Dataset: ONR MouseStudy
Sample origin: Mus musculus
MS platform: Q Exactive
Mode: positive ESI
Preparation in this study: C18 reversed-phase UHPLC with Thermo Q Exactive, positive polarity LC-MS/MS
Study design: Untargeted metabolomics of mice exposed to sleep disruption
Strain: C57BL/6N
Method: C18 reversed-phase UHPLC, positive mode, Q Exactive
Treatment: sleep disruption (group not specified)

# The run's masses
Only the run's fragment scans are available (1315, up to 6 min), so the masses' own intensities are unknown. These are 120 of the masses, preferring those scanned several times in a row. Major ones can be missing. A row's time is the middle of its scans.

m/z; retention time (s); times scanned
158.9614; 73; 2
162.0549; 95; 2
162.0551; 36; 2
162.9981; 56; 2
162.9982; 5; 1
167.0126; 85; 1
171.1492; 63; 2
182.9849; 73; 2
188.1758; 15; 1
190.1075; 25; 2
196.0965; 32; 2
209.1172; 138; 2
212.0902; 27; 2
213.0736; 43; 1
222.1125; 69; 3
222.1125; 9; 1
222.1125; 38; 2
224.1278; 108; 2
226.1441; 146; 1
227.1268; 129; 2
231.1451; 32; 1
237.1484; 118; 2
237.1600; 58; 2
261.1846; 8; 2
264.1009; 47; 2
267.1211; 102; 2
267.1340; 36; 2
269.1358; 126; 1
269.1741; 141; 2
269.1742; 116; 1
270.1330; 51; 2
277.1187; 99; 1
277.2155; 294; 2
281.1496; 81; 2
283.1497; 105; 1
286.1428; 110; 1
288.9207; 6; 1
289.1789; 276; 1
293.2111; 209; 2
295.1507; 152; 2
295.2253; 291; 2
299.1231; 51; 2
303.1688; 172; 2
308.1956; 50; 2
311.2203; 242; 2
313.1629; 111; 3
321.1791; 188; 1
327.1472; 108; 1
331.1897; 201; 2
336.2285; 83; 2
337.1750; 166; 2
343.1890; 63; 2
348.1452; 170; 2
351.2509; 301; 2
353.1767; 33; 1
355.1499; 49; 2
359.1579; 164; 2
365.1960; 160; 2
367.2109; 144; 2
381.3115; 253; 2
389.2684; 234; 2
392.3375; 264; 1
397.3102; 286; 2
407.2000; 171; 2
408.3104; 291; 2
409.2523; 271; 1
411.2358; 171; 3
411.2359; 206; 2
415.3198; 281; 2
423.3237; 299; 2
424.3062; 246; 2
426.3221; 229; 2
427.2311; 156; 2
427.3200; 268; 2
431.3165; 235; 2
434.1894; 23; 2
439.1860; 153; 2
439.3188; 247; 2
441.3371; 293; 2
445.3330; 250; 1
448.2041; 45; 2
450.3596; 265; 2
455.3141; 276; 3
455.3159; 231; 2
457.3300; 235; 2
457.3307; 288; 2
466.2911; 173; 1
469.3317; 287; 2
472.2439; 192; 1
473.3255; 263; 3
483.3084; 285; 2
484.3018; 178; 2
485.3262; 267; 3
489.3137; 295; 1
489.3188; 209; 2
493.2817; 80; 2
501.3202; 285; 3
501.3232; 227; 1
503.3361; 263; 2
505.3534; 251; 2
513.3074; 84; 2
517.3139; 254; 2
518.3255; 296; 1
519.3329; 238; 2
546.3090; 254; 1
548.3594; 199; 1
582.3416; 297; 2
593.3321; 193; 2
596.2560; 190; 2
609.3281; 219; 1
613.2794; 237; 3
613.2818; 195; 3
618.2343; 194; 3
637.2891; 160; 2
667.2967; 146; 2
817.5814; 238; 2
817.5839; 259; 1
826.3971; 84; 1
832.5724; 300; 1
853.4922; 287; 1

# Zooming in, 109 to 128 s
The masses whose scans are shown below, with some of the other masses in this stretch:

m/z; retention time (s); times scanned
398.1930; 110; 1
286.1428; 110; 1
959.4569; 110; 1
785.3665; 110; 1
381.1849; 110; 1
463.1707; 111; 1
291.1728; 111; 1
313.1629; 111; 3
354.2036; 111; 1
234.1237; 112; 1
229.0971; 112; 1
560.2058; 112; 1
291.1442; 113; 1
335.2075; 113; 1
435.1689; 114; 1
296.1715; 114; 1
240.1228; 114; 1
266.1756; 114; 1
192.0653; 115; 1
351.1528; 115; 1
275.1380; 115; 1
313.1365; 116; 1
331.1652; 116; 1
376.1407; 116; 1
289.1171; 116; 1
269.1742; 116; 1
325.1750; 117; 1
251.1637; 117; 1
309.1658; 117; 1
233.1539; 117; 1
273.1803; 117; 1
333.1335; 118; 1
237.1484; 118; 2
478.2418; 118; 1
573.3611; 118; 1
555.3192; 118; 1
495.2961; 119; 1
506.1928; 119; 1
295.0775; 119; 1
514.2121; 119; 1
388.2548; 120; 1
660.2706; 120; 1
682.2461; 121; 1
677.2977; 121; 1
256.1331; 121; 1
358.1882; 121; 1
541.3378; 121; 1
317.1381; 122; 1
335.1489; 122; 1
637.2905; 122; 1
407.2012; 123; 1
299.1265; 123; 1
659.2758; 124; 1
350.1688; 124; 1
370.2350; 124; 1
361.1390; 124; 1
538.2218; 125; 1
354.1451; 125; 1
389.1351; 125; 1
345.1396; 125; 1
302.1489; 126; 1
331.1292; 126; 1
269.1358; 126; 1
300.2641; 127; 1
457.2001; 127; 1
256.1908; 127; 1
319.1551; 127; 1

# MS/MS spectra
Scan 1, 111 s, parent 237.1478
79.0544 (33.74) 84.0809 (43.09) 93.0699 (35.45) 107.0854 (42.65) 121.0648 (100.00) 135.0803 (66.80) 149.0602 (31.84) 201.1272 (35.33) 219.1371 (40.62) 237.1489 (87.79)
Mass differences fit H2O to 219.1371, 2 H2O to 201.1272. Fragments with one fitting formula: 107.0854 C8H11+, 93.0699 C7H9+, 84.0809 C5H10N+, 79.0544 C6H7+. Possible markers: 84.0809 (lysine or pipecolate immonium).

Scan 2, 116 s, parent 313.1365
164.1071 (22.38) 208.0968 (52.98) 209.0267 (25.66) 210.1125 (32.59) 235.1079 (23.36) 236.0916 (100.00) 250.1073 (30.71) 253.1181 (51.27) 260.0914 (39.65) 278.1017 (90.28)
No annotation.

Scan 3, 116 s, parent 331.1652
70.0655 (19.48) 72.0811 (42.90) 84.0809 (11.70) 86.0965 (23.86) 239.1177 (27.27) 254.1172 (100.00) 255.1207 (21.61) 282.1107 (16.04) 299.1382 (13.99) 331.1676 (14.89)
C18H23N2O4+; most likely C18H22N2O4 as [M+H]+. No structure assigned. A better scan would help confirm this.
Assigned peaks:
331.1676 = C18H23N2O4+ precursor
299.1382 = C17H19N2O3+ (loss of CH4O)
282.1107 = C17H16NO3+
254.1172 = C16H16NO2+ (loss of C2H7NO2)
239.1177 = C15H15N2O+ (loss of C3H8O3)
86.0965 = C5H12N+
84.0809 = C5H10N+
72.0811 = C4H10N+
70.0655 = C4H8N+

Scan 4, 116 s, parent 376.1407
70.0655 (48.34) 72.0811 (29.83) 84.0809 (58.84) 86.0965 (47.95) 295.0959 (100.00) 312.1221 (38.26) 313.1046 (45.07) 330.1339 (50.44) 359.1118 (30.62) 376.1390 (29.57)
The ion is C19H22NO7+.
Assigned peaks:
376.1390 = C19H22NO7+ precursor
359.1118 = C19H19O7+ (loss of NH3)
330.1339 = C18H20NO5+ (loss of CH2O2)
312.1221 = C18H18NO4+ (loss of CH2O2 + H2O)
295.0959 = C18H15O4+
86.0965 = C5H12N+
84.0809 = C5H10N+
72.0811 = C4H10N+
70.0655 = C4H8N+

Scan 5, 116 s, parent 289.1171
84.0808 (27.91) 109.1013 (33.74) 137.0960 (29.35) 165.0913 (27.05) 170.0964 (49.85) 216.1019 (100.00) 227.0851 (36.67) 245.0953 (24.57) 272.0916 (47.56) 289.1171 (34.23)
C15H17N2O4+; most likely C15H16N2O4 as [M+H]+. No structure assigned.
Assigned peaks:
289.1171 = C15H17N2O4+ precursor
272.0916 = C15H14NO4+ (loss of NH3)
216.1019 = C13H14NO2+ (loss of C2H3NO2)
170.0964 = C12H12N+
165.0913 = C10H13O2+
137.0960 = C9H13O+
109.1013 = C8H13+
84.0808 = C5H10N+

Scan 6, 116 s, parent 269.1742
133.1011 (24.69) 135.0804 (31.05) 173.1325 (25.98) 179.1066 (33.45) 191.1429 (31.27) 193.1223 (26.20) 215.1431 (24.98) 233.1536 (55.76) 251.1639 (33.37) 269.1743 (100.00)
The ion is C15H25O4+.
Assigned peaks:
269.1743 = C15H25O4+ precursor
251.1639 = C15H23O3+ (loss of H2O)
233.1536 = C15H21O2+ (loss of 2 H2O)
215.1431 = C15H19O+ (loss of 3 H2O)
193.1223 = C12H17O2+ (loss of C3H8O2)
191.1429 = C13H19O+ (loss of C2H6O3)
179.1066 = C11H15O2+ (loss of C4H10O2)
173.1325 = C13H17+
135.0804 = C9H11O+

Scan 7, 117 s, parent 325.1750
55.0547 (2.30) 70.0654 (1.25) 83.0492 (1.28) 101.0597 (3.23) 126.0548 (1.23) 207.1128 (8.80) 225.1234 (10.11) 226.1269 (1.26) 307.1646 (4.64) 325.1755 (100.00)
Tentative composition C16H25N2O5+.
Assigned peaks:
325.1755 = C16H25N2O5+ precursor
307.1646 = C16H23N2O4+ (loss of H2O)
225.1234 = C11H17N2O3+
207.1128 = C11H15N2O2+
126.0548 = C6H8NO2+
101.0597 = C5H9O2+
83.0492 = C5H7O+
70.0654 = C4H8N+
55.0547 = C4H7+

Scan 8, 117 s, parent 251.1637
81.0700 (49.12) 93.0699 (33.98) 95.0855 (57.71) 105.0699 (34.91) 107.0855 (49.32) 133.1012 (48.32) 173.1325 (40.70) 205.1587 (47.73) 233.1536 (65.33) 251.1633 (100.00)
C15H23O3+; most likely C15H22O3 as [M+H]+. No structure assigned.
Assigned peaks:
251.1633 = C15H23O3+ precursor
233.1536 = C15H21O2+ (loss of H2O)
205.1587 = C14H21O+ (loss of CH2O2)
173.1325 = C13H17+ (loss of C2H6O3)
107.0855 = C8H11+
105.0699 = C8H9+
95.0855 = C7H11+
93.0699 = C7H9+
81.0700 = C6H9+

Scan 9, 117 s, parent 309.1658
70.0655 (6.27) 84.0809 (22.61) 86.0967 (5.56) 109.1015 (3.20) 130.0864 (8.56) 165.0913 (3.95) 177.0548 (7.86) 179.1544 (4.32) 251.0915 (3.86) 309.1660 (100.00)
Fragments with one fitting formula: 109.1015 C8H13+, 86.0967 C5H12N+, 84.0809 C5H10N+, 70.0655 C4H8N+. Possible markers: 86.0967 (leucine or isoleucine immonium), 84.0809 (lysine or pipecolate immonium), 70.0655 (proline immonium).

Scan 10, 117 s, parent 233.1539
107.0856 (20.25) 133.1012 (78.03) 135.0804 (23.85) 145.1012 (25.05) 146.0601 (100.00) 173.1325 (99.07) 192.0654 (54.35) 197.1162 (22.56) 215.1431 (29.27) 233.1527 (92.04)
Appears at about the same time as scan 8, and together they fit one molecule, C15H22O3, as [M+H]+ there and [M+H-H2O]+ here. From this scan alone: Mass differences fit H2O to 215.1431, C2H4O2 to 173.1325. Fragments with one fitting formula: 173.1325 C13H17+, 145.1012 C11H13+, 107.0856 C8H11+.

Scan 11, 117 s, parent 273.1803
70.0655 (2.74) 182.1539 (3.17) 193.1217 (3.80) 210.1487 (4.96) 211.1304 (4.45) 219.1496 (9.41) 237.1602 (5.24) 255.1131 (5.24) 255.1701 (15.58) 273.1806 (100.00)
Tentative composition C13H25N2O4+. A better scan would help confirm this.
Assigned peaks:
273.1806 = C13H25N2O4+ precursor
255.1701 = C13H23N2O3+ (loss of H2O)
237.1602 = C13H21N2O2+ (loss of 2 H2O)
219.1496 = C13H19N2O+ (loss of 3 H2O)
210.1487 = C12H20NO2+ (loss of CH5NO2)
193.1217 = C12H17O2+
182.1539 = C11H20NO+ (loss of C2H5NO3)
70.0655 = C4H8N+

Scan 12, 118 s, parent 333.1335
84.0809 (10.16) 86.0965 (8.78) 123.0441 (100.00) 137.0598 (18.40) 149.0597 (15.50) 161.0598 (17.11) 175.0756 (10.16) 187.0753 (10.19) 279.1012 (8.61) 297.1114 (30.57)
Mass differences fit 2 H2O to 297.1114, C6H10O4 to 187.0753. Fragments with one fitting formula: 86.0965 C5H12N+, 84.0809 C5H10N+. Tentative formulas, best first: C10H27N2O6P2+, score 0.40.

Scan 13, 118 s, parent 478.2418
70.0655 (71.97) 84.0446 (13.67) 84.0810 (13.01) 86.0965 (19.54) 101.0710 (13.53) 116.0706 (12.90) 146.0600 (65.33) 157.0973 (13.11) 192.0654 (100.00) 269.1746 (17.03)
Tentative composition C20H36N3O10+. The call may need more than this one scan.
Assigned peaks:
269.1746 = C15H25O4+
192.0654 = C10H10NO3+
157.0973 = C7H13N2O2+
146.0600 = C9H8NO+
116.0706 = C5H10NO2+
101.0710 = C4H9N2O+
86.0965 = C5H12N+
84.0810 = C5H10N+
84.0446 = C4H6NO+
70.0655 = C4H8N+

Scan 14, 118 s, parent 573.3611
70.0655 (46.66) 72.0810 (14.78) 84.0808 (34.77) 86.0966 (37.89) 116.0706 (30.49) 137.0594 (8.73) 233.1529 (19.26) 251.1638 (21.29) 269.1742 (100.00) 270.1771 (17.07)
Fragments with one fitting formula: 116.0706 C5H10NO2+, 86.0966 C5H12N+, 84.0808 C5H10N+, 72.0810 C4H10N+, 70.0655 C4H8N+. Possible markers: 86.0966 (leucine or isoleucine immonium), 84.0808 (lysine or pipecolate immonium), 70.0655 (proline immonium).

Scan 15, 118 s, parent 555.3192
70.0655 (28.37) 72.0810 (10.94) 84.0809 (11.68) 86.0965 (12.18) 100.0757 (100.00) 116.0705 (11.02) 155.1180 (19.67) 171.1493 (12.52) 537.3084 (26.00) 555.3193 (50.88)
C30H43N4O6+; most likely C30H42N4O6 as [M+H]+. No structure assigned. A better scan would help confirm this.
Assigned peaks:
555.3193 = C30H43N4O6+ precursor
537.3084 = C30H41N4O5+ (loss of H2O)
171.1493 = C9H19N2O+
155.1180 = C8H15N2O+
116.0705 = C5H10NO2+
100.0757 = C5H10NO+
86.0965 = C5H12N+
84.0809 = C5H10N+
72.0810 = C4H10N+
70.0655 = C4H8N+

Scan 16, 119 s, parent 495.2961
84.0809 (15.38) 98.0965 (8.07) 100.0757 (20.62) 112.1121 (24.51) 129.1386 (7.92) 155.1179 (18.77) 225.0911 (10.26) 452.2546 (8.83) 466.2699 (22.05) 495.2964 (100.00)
C28H39N4O4+; most likely C28H38N4O4 as [M+H]+. No structure assigned. Likely class: Macrolactams.
Candidates for C28H38N4O4 [M+H]+, with the chance of each:
O=C1CC2NCCCNCCCCN(CCCN1)C(=O)CCc1ccc(O)c(c1)Oc1ccc2cc1 (in silico) 0.18
something else 0.82
Assigned peaks:
495.2964 = C28H39N4O4+ precursor
466.2699 = C27H36N3O4+ (loss of CH3N)
452.2546 = C26H34N3O4+ (loss of C2H5N)
225.0911 = C15H13O2+
155.1179 = C8H15N2O+
129.1386 = C7H17N2+
112.1121 = C7H14N+
100.0757 = C5H10NO+
98.0965 = C6H12N+
84.0809 = C5H10N+

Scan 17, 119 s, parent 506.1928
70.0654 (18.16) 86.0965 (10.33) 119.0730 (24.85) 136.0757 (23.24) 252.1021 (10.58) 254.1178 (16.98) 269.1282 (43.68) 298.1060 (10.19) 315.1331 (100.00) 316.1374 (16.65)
C27H28N3O7+; most likely C27H27N3O7 as [M+H]+. No structure assigned. Likely class: Carboxylic acids and derivatives.
Candidates for C27H27N3O7 [M+H]+, with the chance of each:
NC1Cc2ccc(O)c(c2)Oc2ccc(cc2)CC(C(=O)O)NC(=O)C(Cc2ccc(O)cc2)NC1=O (in silico) 0.14
NC1Cc2ccc(cc2)Oc2cc(ccc2O)CC(C(=O)O)N=C(O)C(Cc2ccc(O)cc2)N=C1O (in silico) 0.03
something else 0.83
Assigned peaks:
315.1331 = C17H19N2O4+
298.1060 = C17H16NO4+
269.1282 = C16H17N2O2+
254.1178 = C16H16NO2+
252.1021 = C16H14NO2+
136.0757 = C8H10NO+
119.0730 = C8H9N+•
86.0965 = C5H12N+
70.0654 = C4H8N+

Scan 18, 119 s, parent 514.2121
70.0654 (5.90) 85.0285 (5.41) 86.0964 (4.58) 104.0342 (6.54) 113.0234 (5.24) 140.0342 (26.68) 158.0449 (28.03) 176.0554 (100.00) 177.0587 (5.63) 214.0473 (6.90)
Fragments with one fitting formula: 140.0342 C6H6NO3+, 113.0234 C5H5O3+, 104.0342 C3H6NO3+, 85.0285 C4H5O2+, 70.0654 C4H8N+.

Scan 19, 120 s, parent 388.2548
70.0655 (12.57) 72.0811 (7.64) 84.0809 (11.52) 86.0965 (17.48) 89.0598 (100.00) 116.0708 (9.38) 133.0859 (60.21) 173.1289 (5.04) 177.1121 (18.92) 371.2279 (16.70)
[M+NH4]+ of C16H34O9, probably Octaethylene glycol, OCCOCCOCCOCCOCCOCCOCCOCCO. Likely class: Organooxygen compounds.
Candidates for C16H34O9 [M+NH4]+, with the chance of each:
Octaethylene glycol, OCCOCCOCCOCCOCCOCCOCCOCCO 0.88
something else 0.12
Assigned peaks:
371.2279 = C16H35O9+ (loss of NH3)
177.1121 = C8H17O4+
89.0598 = C4H9O2+

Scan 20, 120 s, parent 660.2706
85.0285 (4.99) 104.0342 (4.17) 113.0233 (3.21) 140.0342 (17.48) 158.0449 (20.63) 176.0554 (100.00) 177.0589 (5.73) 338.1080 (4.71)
Tentative composition C26H46NO18+. Likely class: Organooxygen compounds.
Assigned peaks:
338.1080 = C12H20NO10+
176.0554 = C6H10NO5+
158.0449 = C6H8NO4+
140.0342 = C6H6NO3+
104.0342 = C3H6NO3+
85.0285 = C4H5O2+

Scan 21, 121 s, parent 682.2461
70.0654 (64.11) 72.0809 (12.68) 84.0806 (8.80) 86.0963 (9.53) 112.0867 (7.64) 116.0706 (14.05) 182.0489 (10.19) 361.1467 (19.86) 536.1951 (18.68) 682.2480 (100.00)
Fragments with one fitting formula: 116.0706 C5H10NO2+, 112.0867 C5H10N3+, 86.0963 C5H12N+, 84.0806 C5H10N+, 72.0809 C4H10N+, 70.0654 C4H8N+. Possible markers: 70.0654 (proline immonium).

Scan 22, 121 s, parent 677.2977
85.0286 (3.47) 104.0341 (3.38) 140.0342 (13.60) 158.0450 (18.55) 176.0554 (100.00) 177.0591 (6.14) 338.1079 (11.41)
Tentative composition C26H49N2O18+. Another ion of the same compound would help confirm this.
Assigned peaks:
338.1079 = C12H20NO10+
176.0554 = C6H10NO5+
158.0450 = C6H8NO4+
140.0342 = C6H6NO3+

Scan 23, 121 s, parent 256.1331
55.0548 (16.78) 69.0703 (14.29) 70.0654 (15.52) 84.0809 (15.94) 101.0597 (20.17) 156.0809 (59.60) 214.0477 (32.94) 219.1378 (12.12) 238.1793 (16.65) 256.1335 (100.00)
C16H18NO2+; most likely C16H18NO2 as [M]+. No structure assigned.
Candidates for C16H18NO2 [M]+, with the chance of each:
O=C(O)CCCC[n+]1ccc(-c2ccccc2)cc1 (in silico) 0.20
something else 0.80
Assigned peaks:
256.1335 = C16H18NO2+ precursor
156.0809 = C11H10N+
101.0597 = C5H9O2+
84.0809 = C5H10N+
70.0654 = C4H8N+
69.0703 = C5H9+
55.0548 = C4H7+

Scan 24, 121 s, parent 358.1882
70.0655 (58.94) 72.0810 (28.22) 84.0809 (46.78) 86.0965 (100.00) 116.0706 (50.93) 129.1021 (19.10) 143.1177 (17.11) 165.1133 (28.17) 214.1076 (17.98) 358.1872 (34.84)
Fragments with one fitting formula: 116.0706 C5H10NO2+, 86.0965 C5H12N+, 84.0809 C5H10N+, 72.0810 C4H10N+, 70.0655 C4H8N+. Possible markers: 86.0965 (leucine or isoleucine immonium), 84.0809 (lysine or pipecolate immonium), 70.0655 (proline immonium).

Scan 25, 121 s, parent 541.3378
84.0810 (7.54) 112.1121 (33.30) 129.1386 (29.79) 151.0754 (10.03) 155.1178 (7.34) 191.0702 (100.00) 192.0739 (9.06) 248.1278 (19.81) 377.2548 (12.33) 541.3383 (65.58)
C30H45N4O5+; most likely C30H44N4O5 as [M+H]+. No structure assigned.
Assigned peaks:
541.3383 = C30H45N4O5+ precursor
377.2548 = C20H33N4O3+
248.1278 = C14H18NO3+
191.0702 = C11H11O3+
155.1178 = C8H15N2O+
151.0754 = C9H11O2+
129.1386 = C7H17N2+
112.1121 = C7H14N+
84.0810 = C5H10N+

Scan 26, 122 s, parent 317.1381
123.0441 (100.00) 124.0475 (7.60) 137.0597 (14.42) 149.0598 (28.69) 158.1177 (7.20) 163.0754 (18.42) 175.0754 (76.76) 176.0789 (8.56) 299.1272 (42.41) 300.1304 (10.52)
The ion is C18H21O5+.
Assigned peaks:
299.1272 = C18H19O4+ (loss of H2O)
175.0754 = C11H11O2+
163.0754 = C10H11O2+
149.0598 = C9H9O2+
137.0597 = C8H9O2+
123.0441 = C7H7O2+

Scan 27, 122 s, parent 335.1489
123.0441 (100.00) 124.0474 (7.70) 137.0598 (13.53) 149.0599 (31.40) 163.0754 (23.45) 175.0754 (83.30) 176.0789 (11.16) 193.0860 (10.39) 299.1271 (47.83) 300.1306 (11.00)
C18H23O6+; most likely C18H22O6 as [M+H]+. No structure assigned.
Assigned peaks:
299.1271 = C18H19O4+ (loss of 2 H2O)
193.0860 = C11H13O3+
175.0754 = C11H11O2+
163.0754 = C10H11O2+
149.0599 = C9H9O2+
137.0598 = C8H9O2+
123.0441 = C7H7O2+

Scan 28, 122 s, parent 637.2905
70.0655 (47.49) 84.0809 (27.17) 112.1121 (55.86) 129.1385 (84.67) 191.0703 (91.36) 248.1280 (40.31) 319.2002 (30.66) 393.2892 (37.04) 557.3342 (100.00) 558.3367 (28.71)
Mass differences fit SO3 to 557.3342. Fragments with one fitting formula: 129.1385 C7H17N2+, 112.1121 C7H14N+, 84.0809 C5H10N+, 70.0655 C4H8N+. Possible markers: 84.0809 (lysine or pipecolate immonium), 70.0655 (proline immonium).

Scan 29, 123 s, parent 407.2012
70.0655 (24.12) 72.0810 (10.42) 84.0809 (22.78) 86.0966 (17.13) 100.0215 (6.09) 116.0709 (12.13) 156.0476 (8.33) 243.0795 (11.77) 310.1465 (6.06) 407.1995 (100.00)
Fragments with one fitting formula: 116.0709 C5H10NO2+, 86.0966 C5H12N+, 84.0809 C5H10N+, 72.0810 C4H10N+, 70.0655 C4H8N+. Possible markers: 86.0966 (leucine or isoleucine immonium), 84.0809 (lysine or pipecolate immonium), 70.0655 (proline immonium).

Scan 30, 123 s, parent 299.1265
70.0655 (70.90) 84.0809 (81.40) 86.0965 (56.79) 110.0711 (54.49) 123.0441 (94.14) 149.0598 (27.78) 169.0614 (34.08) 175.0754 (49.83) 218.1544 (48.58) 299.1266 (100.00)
Elutes with scan 27, and together they fit one molecule, C18H22O6, as [M+H]+ there and [M+H-2H2O]+ here. From this scan alone: Fragments with one fitting formula: 86.0965 C5H12N+, 84.0809 C5H10N+, 70.0655 C4H8N+. Possible markers: 86.0965 (leucine or isoleucine immonium), 84.0809 (lysine or pipecolate immonium), 70.0655 (proline immonium).

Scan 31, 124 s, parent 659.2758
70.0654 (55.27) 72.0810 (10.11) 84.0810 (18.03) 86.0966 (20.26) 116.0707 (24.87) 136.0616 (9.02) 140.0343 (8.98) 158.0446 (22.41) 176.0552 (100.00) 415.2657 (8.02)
Fragments with one fitting formula: 140.0343 C6H6NO3+, 116.0707 C5H10NO2+, 86.0966 C5H12N+, 84.0810 C5H10N+, 72.0810 C4H10N+, 70.0654 C4H8N+. Possible markers: 86.0966 (leucine or isoleucine immonium), 84.0810 (lysine or pipecolate immonium), 70.0654 (proline immonium).

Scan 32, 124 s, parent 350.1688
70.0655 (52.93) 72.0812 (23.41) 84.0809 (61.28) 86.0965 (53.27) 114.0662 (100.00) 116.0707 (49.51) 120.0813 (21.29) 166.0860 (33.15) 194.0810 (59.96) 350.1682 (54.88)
Fragments with one fitting formula: 120.0813 C8H10N+, 116.0707 C5H10NO2+, 86.0965 C5H12N+, 84.0809 C5H10N+, 72.0812 C4H10N+, 70.0655 C4H8N+. Possible markers: 120.0813 (phenylalanine immonium), 86.0965 (leucine or isoleucine immonium), 84.0809 (lysine or pipecolate immonium). Tentative formulas, best first: C17H24N3O5+, score 0.15.

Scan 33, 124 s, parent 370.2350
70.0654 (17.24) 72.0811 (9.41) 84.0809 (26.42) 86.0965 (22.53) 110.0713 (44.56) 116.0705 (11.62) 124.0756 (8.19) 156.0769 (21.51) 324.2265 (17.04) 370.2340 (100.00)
Tentative composition C18H32N3O5+. A better scan would help confirm this.
Assigned peaks:
370.2340 = C18H32N3O5+ precursor
324.2265 = C17H30N3O3+ (loss of CH2O2)
156.0769 = C6H10N3O2+
124.0756 = C7H10NO+
116.0705 = C5H10NO2+
110.0713 = C5H8N3+
86.0965 = C5H12N+
84.0809 = C5H10N+
72.0811 = C4H10N+
70.0654 = C4H8N+

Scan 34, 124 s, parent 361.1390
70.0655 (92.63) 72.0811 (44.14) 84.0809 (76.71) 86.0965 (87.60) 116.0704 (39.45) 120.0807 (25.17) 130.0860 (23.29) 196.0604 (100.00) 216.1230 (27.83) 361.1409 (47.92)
Tentative composition C18H21N2O6+. The call may need more than this one scan.
Assigned peaks:
361.1409 = C18H21N2O6+ precursor
196.0604 = C9H10NO4+
130.0860 = C6H12NO2+
120.0807 = C8H10N+
116.0704 = C5H10NO2+
86.0965 = C5H12N+
84.0809 = C5H10N+
72.0811 = C4H10N+
70.0655 = C4H8N+

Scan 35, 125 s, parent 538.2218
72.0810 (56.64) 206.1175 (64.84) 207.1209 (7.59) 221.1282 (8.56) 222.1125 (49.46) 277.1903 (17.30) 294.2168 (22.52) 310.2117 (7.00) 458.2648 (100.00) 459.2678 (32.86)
C25H36N3O8S+; most likely C25H35N3O8S as [M+H]+. No structure assigned.
Assigned peaks:
458.2648 = C25H36N3O5+ (loss of SO3)
310.2117 = C16H28N3O3+
294.2168 = C16H28N3O2+
277.1903 = C16H25N2O2+
222.1125 = C12H16NO3+
221.1282 = C12H17N2O2+
206.1175 = C12H16NO2+
72.0810 = C4H10N+

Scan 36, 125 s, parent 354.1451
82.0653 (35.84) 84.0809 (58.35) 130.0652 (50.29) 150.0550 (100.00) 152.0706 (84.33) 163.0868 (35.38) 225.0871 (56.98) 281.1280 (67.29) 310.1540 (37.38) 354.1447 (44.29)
[M+H]+ of C19H19N3O4; best candidate, uncertain: Cc1ncc(CO)c(C2NC(C(=O)O)Cc3c2[nH]c2ccccc32)c1O.
Candidates for C19H19N3O4 [M+H]+, with the chance of each:
Cc1ncc(CO)c(C2NC(C(=O)O)Cc3c2[nH]c2ccccc32)c1O 0.53
something else 0.47
Assigned peaks:
354.1447 = C19H20N3O4+ precursor
310.1540 = C18H20N3O2+ (loss of CO2)
281.1280 = C17H17N2O2+ (loss of C2H3NO2)
225.0871 = C10H13N2O4+
163.0868 = C9H11N2O+
152.0706 = C8H10NO2+
150.0550 = C8H8NO2+
130.0652 = C9H8N+
84.0809 = C5H10N+
82.0653 = C5H8N+

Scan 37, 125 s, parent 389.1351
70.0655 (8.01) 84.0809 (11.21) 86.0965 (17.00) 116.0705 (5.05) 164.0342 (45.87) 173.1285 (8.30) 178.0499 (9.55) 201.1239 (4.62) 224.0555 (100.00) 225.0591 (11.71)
C19H21N2O7+; most likely C19H20N2O7 as [M+H]+. No structure assigned. Likely class: Carboxylic acids and derivatives. A better scan would help confirm this.
Assigned peaks:
224.0555 = C10H10NO5+
178.0499 = C9H8NO3+
164.0342 = C8H6NO3+
116.0705 = C5H10NO2+
86.0965 = C5H12N+
84.0809 = C5H10N+
70.0655 = C4H8N+

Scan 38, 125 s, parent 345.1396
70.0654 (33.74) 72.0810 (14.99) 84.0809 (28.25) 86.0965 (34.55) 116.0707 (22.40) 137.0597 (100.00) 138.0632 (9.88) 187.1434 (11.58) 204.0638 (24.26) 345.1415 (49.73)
Fragments with one fitting formula: 116.0707 C5H10NO2+, 86.0965 C5H12N+, 84.0809 C5H10N+, 72.0810 C4H10N+, 70.0654 C4H8N+. Possible markers: 86.0965 (leucine or isoleucine immonium), 84.0809 (lysine or pipecolate immonium), 70.0654 (proline immonium). Tentative formulas, best first: C13H21N4O7+, score 0.08.

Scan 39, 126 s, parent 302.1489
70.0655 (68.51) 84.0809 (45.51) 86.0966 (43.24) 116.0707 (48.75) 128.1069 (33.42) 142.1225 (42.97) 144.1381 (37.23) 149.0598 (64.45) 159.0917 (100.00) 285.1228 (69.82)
Likely trp-pro, NC(Cc1c[nH]c2ccccc12)C(=O)N1CCCC1C(=O)O or a close isomer (C16H19N3O3, [M+H]+). Likely class: Carboxylic acids and derivatives.
Assigned peaks:
285.1228 = C16H17N2O3+ (loss of NH3)
159.0917 = C10H11N2+
149.0598 = C9H9O2+
142.1225 = C8H16NO+
128.1069 = C7H14NO+
116.0707 = C5H10NO2+
86.0966 = C5H12N+
84.0809 = C5H10N+
70.0655 = C4H8N+

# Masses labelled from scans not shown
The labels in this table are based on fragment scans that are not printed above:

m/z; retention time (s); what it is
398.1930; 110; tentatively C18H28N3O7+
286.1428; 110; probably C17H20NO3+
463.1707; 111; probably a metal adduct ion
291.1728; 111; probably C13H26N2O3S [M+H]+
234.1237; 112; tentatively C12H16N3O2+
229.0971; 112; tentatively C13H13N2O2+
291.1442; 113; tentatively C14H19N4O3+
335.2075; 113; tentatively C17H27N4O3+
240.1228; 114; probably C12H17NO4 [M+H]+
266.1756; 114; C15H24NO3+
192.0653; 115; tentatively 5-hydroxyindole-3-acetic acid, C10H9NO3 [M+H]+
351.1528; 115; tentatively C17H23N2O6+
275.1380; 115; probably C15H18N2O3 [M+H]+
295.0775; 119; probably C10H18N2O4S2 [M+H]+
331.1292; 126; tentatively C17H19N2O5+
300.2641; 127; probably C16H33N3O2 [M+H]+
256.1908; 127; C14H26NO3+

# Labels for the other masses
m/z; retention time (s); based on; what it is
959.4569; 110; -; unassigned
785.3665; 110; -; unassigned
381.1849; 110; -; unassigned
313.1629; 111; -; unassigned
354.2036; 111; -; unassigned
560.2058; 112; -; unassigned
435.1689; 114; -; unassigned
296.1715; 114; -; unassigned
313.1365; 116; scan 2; unassigned
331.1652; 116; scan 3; probably C18H22N2O4 [M+H]+
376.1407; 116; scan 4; C19H22NO7+
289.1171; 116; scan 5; probably C15H16N2O4 [M+H]+
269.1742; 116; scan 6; C15H25O4+
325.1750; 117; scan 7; tentatively C16H25N2O5+
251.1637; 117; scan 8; probably C15H22O3 [M+H]+
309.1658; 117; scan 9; unassigned
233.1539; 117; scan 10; unassigned
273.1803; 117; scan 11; tentatively C13H25N2O4+
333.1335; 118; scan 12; unassigned
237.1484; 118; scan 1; unassigned
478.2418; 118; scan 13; tentatively C20H36N3O10+
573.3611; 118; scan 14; unassigned
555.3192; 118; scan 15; probably C30H42N4O6 [M+H]+
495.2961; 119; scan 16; probably C28H38N4O4 [M+H]+
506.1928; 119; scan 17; probably C27H27N3O7 [M+H]+
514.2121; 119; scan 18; unassigned
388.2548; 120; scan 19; likely Octaethylene glycol, C16H34O9 [M+NH4]+, usually a lab contaminant
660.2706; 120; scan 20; tentatively C26H46NO18+
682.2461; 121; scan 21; unassigned
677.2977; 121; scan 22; tentatively C26H49N2O18+
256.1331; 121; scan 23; probably C16H18NO2 [M]+
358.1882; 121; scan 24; unassigned
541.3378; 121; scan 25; probably C30H44N4O5 [M+H]+
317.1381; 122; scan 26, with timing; probably [M+H-H2O]+ of the molecule that gives 335.1489 (C18H22O6)
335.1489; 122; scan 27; probably C18H22O6 [M+H]+
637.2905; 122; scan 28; unassigned
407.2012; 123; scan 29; unassigned
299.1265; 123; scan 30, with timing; probably [M+H-2H2O]+ of the molecule that gives 335.1489 (C18H22O6)
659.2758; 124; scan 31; unassigned
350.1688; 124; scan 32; unassigned
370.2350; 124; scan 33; tentatively C18H32N3O5+
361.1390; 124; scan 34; tentatively C18H21N2O6+
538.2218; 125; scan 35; probably C25H35N3O8S [M+H]+
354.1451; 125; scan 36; tentatively Cc1ncc(CO)c(C2NC(C(=O)O)Cc3c2[nH]c2ccccc32)c1O, C19H19N3O4 [M+H]+
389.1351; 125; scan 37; probably C19H20N2O7 [M+H]+
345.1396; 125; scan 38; unassigned
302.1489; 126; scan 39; likely trp-pro or an isomer, C16H19N3O3 [M+H]+
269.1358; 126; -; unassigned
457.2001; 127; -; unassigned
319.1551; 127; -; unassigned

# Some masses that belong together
- At 122 s, 3 masses probably come from one molecule, C18H22O6: 335.1489 [M+H]+, 317.1381 [M+H-H2O]+ and 299.1265 [M+H-2H2O]+.